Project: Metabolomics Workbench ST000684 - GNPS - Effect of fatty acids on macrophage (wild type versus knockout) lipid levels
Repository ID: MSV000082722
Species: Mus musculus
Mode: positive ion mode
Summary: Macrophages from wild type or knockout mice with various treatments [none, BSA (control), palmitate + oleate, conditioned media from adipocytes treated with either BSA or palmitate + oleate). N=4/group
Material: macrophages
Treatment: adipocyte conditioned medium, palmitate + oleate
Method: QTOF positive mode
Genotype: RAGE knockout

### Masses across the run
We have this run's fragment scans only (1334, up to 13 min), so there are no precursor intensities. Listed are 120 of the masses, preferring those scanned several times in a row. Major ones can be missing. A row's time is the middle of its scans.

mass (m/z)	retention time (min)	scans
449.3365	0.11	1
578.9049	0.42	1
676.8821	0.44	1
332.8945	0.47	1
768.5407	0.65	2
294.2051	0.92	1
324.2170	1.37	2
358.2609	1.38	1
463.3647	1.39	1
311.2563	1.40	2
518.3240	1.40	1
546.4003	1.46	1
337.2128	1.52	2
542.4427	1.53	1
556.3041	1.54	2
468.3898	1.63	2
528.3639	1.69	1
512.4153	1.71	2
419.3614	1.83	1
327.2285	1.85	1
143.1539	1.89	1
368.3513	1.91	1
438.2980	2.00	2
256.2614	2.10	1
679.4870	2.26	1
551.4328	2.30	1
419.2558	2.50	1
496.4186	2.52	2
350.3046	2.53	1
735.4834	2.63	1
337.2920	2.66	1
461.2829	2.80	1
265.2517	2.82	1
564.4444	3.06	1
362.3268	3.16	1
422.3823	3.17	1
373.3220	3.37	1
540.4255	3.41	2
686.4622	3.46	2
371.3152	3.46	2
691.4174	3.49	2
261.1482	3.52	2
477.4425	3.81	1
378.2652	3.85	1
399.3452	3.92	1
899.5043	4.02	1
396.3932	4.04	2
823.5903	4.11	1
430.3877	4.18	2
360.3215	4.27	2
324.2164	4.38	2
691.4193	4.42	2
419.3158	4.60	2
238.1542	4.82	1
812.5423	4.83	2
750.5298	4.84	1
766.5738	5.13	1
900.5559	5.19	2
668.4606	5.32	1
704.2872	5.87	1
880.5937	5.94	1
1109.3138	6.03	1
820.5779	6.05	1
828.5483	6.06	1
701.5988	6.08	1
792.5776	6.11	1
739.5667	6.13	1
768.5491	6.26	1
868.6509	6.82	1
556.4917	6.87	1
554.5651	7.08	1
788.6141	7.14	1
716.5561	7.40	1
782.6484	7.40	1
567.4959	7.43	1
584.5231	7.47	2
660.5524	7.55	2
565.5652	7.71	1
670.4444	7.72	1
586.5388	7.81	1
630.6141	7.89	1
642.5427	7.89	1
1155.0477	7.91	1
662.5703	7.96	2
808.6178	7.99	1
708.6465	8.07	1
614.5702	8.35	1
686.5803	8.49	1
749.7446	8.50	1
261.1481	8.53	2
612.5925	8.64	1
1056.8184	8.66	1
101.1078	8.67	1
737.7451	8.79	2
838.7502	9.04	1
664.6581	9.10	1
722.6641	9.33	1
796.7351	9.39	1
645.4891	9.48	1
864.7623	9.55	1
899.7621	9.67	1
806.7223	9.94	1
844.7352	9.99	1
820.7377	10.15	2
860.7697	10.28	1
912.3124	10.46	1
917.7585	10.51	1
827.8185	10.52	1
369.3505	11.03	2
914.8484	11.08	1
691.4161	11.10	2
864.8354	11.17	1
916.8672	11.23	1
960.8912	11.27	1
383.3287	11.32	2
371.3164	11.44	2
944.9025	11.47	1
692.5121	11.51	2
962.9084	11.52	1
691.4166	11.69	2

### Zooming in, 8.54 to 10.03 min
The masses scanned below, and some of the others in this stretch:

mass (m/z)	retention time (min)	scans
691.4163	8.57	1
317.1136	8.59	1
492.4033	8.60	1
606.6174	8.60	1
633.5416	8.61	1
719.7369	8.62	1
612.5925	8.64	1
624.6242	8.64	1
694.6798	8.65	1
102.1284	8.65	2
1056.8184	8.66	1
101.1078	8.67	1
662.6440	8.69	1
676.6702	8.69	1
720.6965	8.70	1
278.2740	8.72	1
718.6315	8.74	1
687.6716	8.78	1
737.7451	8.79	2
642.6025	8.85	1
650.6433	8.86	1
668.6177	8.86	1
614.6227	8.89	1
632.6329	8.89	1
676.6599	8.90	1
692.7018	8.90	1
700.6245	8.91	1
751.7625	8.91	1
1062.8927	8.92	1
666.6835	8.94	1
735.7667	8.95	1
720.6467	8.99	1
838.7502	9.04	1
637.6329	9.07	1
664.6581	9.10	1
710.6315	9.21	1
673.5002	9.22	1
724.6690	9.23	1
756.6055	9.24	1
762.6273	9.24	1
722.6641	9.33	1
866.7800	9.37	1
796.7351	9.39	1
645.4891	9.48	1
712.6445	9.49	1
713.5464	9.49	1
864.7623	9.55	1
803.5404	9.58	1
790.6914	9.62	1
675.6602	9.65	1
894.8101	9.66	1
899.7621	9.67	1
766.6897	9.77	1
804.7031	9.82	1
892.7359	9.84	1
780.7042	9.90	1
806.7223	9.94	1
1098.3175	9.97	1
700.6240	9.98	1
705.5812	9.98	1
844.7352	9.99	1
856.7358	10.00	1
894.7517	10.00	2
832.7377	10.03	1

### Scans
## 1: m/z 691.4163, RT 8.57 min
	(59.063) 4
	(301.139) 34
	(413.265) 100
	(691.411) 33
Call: Ion formula probably C40H60NaO8+.

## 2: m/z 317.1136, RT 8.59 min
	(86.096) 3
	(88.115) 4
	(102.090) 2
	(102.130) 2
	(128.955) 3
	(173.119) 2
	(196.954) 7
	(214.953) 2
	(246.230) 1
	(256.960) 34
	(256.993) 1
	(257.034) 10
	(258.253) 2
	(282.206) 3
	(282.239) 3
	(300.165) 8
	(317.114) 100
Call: Ion formula probably C16H22KO4+. Another ion of the same compound would help confirm this.

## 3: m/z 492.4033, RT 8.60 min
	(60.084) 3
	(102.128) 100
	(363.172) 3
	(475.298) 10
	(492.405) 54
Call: Low-mass fragments fit 102.128 C6H16N+. Candidate ion formulas, none certain: C30H54NO4+ 0.52. The first would be C30H53NO4 as [M+H]+.

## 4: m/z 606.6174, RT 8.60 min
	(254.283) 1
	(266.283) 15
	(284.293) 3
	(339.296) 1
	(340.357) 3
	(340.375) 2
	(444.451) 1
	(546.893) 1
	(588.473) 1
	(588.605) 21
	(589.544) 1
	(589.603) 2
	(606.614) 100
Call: Composition C40H80NO2+; not identified further. Likely class: Sphingolipids.

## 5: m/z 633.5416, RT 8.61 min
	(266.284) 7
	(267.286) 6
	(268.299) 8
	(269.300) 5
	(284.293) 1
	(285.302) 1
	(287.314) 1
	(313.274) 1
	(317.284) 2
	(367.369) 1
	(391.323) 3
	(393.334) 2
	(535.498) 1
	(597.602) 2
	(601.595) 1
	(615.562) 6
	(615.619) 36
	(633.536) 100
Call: Composition C38H74NaO5+; not identified further. Another ion of the same compound would help confirm this.

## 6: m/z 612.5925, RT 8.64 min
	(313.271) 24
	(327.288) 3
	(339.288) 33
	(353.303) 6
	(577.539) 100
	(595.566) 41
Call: Mass differences fit NH3 to 595.566. Fragment formulas: 595.566 C38H75O4+, 313.271 C19H37O3+. Composition C38H78NO4+; not identified further.

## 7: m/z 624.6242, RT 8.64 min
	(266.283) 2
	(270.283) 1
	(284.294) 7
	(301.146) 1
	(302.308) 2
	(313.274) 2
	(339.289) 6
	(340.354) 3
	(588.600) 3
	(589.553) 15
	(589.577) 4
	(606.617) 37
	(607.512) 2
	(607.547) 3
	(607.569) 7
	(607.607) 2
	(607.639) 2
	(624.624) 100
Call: Mass differences fit H2O to 606.617. Tentatively the lipid Cer 40:0;O2 (C40H81NO3, [M+H]+).

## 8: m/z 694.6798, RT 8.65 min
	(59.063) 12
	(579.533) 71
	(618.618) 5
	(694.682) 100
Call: Likely inorganic or metal-containing ion.

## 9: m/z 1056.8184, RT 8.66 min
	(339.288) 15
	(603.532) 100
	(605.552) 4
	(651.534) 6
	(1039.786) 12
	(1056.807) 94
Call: Peaks explained: 603.532 C39H71O4+, 339.288 C21H39O3+. Ion formula probably C60H115NO11P+.
Candidates for C60H111O11P [M+NH4]+, with the chance of each:
  0.10 CCCCCCCCC=CCCCCCCCC(=O)OCC(O)COP(=O)(O)OCC(COC(=O)CCCCCCCC=CCCCCCCCC)OC(=O)CCCCCCCC=CCCCCCCCC
  0.06 CCCCCCCCC=CCCCCCCCC(=O)OCC(COP(=O)(O)OCC(CO)OC(=O)CCCCCCCC=CCCCCCCCC)OC(=O)CCCCCCCC=CCCCCCCCC
  0.84 other

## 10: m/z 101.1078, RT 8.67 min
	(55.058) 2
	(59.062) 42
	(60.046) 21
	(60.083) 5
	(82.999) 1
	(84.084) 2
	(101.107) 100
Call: Mass differences fit C3H6 to 59.062. Ion C5H13N2+, likely [M+H]+ of C5H12N2; structure open.

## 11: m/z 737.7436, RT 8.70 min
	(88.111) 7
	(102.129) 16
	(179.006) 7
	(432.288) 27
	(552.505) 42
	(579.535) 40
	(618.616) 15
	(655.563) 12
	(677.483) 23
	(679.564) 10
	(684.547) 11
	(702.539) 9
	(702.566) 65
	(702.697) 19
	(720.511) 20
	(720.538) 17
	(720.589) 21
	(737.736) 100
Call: Low-mass fragments fit 88.111 C5H14N+.

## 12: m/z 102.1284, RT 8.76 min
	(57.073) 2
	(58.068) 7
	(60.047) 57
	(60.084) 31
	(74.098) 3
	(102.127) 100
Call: Ion formula probably C6H16N+.

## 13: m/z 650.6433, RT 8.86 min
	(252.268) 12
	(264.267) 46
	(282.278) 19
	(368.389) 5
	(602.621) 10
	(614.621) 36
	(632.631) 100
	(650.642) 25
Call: Peaks explained: 632.631 C42H82NO2+, 614.621 C42H80NO+, 602.621 C41H80NO+, 282.278 C18H36NO+, 264.267 C18H34N+, 252.268 C17H34N+. Cer 18:1;O2/24:0, C42H83NO3, [M+H]+; ceramide by its class-specific fragments.

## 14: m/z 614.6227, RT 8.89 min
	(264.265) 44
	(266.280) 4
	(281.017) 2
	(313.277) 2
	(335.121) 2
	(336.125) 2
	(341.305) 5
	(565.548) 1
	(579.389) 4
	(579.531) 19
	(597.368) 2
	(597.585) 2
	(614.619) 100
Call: Comes out with scan 13, and the two masses fit one molecule, C42H83NO3, as [M+H]+ there and [M+H-2H2O]+ here. That would make the ion C42H80NO+.

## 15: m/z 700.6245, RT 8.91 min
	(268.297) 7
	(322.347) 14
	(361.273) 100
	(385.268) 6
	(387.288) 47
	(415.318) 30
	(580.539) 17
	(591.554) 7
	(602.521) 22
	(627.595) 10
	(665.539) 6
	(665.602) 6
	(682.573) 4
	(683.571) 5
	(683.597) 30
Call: Mass differences fit NH3 to 683.597. Candidate ion formulas, none certain: C45H82NO4+ 0.54. The first would be C45H78O4 as [M+NH4]+.

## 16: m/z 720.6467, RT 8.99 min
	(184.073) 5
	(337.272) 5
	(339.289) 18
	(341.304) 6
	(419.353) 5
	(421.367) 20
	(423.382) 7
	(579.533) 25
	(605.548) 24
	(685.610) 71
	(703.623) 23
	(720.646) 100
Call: Assigned product ions: 703.623 C45H83O5+, 685.610 C45H81O4+, 605.548 C39H73O4+, 579.533 C37H71O4+. Lipid: DG 18:1_24:2 (C45H82O5, [M+NH4]+).

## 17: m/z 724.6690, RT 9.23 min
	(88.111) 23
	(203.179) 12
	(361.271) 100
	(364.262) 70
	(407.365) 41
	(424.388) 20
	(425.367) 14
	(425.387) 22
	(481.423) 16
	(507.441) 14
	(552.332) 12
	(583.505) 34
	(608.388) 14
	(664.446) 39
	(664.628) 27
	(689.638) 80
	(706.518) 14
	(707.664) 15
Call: Low-mass fragments fit 88.111 C5H14N+. Candidate ion formulas, none certain: C47H86N3O2+ 0.38.

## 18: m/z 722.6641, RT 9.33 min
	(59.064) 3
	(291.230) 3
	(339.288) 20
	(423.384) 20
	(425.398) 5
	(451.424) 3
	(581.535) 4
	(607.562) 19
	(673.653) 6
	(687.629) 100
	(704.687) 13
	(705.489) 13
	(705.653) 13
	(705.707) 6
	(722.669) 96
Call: Lipid: DG 18:1_24:1 (C45H84O5, [M+NH4]+).

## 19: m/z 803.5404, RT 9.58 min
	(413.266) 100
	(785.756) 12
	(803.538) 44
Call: Ion formula probably C48H76NaO8+. Likely class: Benzene and substituted derivatives.

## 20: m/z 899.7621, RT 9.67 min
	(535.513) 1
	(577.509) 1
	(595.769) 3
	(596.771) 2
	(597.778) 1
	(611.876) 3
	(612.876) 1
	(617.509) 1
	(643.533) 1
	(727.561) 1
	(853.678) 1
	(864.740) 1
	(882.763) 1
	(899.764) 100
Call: Composition C55H104NaO7+; not identified further. Another ion of the same compound would help confirm this.

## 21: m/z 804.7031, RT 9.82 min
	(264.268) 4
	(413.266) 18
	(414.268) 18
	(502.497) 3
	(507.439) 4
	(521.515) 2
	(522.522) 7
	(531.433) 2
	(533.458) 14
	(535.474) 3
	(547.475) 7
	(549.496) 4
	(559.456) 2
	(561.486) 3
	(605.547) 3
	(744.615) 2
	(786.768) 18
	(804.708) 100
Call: Fragment formulas: 547.475 C35H63O4+, 533.458 C34H61O4+, 522.522 C34H68NO2+, 507.439 C32H59O4+, 413.266 C26H37O4+, 264.268 C18H34N+. Composition C50H94NO6+; not identified further.

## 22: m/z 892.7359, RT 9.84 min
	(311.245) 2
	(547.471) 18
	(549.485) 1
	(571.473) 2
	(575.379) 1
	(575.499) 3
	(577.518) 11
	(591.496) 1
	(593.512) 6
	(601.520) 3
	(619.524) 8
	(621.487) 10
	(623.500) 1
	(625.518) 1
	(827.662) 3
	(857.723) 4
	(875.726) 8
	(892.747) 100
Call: Composition C57H98NO6+; not identified further. Likely class: Glycerolipids.

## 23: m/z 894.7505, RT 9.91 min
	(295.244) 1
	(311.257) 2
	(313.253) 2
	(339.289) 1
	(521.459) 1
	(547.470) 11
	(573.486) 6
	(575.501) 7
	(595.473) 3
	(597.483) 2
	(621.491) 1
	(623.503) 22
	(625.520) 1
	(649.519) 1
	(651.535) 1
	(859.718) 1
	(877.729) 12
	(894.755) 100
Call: Peaks explained: 877.729 C57H97O6+, 623.503 C41H67O4+, 547.470 C35H63O4+. Level 3: TG 54:7 | C57H96O6 | [M+NH4]+. Sum composition; the individual chains are not resolved.

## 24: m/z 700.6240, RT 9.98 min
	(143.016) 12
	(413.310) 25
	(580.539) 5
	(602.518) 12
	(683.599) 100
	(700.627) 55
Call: Mass differences fit NH3 to 683.599. Peaks explained: 683.599 C42H83O4S+, 143.016 C6H7O2S+. Tentatively octadecyl 3-(3-octadecoxy-3-oxopropyl)sulfanylpropanoate, CCCCCCCCCCCCCCCCCCOC(=O)CCSCCC(=O)OCCCCCCCCCCCCCCCCCC or a related isomer (C42H82O4S, [M+NH4]+).

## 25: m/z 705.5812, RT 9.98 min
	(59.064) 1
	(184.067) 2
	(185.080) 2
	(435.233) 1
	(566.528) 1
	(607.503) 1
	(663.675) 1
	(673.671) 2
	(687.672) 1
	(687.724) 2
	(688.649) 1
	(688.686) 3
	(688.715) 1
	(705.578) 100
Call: Comes out with scan 24, and the two masses fit one molecule, C42H82O4S, as [M+NH4]+ there and [M+Na]+ here. So this ion is probably C42H82NaO4S+.

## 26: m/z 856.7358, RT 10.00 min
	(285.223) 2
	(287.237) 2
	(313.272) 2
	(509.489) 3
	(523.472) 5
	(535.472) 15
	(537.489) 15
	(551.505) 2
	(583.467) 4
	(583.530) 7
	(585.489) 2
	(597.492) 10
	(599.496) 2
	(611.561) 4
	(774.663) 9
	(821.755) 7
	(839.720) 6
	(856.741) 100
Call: Composition C54H98NO6+; not identified further. Likely class: Glycerolipids.

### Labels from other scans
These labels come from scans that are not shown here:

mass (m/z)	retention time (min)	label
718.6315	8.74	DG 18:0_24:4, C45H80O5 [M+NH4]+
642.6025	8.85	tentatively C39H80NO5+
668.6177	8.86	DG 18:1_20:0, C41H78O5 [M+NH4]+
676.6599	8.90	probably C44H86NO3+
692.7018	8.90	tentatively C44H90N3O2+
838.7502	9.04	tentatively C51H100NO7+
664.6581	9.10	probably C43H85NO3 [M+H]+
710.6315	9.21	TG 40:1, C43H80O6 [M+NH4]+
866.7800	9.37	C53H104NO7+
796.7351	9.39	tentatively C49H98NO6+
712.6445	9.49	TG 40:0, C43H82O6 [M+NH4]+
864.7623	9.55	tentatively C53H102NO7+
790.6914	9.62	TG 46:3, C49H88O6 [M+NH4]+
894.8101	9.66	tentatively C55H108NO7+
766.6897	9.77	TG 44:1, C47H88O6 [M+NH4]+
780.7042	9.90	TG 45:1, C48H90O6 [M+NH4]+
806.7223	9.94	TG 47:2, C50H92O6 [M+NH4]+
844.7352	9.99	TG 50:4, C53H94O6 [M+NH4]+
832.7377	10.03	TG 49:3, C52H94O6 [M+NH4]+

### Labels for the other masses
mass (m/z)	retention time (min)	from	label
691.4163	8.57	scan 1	tentatively C40H60NaO8+
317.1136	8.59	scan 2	tentatively C16H22KO4+
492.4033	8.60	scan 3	unlabelled
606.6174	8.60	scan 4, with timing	probably [M+H-H2O]+ of the molecule that gives 624.6242 (tentatively Cer 40:0;O2)
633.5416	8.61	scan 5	probably C38H74NaO5+
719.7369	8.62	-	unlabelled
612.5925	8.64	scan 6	probably C38H78NO4+
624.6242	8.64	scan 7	tentatively Cer 40:0;O2, C40H81NO3 [M+H]+
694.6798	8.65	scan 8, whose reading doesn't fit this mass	unlabelled
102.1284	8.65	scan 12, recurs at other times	tentatively C6H16N+ (perhaps background, or a peak's tail)
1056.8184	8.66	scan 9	tentatively C60H115NO11P+
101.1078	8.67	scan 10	probably C5H12N2 [M+H]+
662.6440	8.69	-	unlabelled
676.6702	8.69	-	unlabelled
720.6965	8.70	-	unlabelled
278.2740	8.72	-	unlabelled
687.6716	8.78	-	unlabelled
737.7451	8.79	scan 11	unlabelled
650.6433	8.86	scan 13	Cer 18:1;O2/24:0, C42H83NO3 [M+H]+
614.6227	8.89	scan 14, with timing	probably [M+H-2H2O]+ of the molecule that gives 650.6433 (Cer 18:1;O2/24:0)
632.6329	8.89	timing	probably [M+H-H2O]+ of the molecule that gives 650.6433 (Cer 18:1;O2/24:0)
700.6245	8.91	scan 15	unlabelled
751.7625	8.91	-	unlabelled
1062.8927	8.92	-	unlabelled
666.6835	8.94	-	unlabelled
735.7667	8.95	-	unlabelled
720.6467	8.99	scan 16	DG 18:1_24:2, C45H82O5 [M+NH4]+
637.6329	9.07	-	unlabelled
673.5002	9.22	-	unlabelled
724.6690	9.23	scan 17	unlabelled
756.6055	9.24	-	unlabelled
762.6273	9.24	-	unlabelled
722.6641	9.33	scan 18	DG 18:1_24:1, C45H84O5 [M+NH4]+
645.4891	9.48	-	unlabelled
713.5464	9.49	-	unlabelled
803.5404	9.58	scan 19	tentatively C48H76NaO8+
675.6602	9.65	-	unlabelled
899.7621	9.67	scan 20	probably C55H104NaO7+
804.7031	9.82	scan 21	C50H94NO6+
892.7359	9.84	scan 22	C57H98NO6+
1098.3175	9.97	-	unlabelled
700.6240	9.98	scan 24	tentatively octadecyl 3-(3-octadecoxy-3-oxopropyl)sulfanylpropanoate or an isomer, C42H82O4S [M+NH4]+, usually a lab contaminant
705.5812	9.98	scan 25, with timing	probably [M+Na]+ of the molecule that gives 700.6240 (C42H82O4S), usually a lab contaminant
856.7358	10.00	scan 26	C54H98NO6+
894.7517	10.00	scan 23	TG 54:7, C57H96O6 [M+NH4]+

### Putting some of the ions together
- At 8.64 min, 2 masses probably come from one molecule, tentatively Cer 40:0;O2 (C40H81NO3): 624.6242 [M+H]+ and 606.6174 [M+H-H2O]+.
- At 8.86 min, 3 masses probably come from one molecule, Cer 18:1;O2/24:0 (C42H83NO3): 650.6433 [M+H]+, 632.6329 [M+H-H2O]+ and 614.6227 [M+H-2H2O]+.
- At 9.98 min, 2 masses probably come from one molecule, tentatively octadecyl 3-(3-octadecoxy-3-oxopropyl)sulfanylpropanoate or an isomer (C42H82O4S), usually a lab contaminant: 700.6240 [M+NH4]+ and 705.5812 [M+Na]+.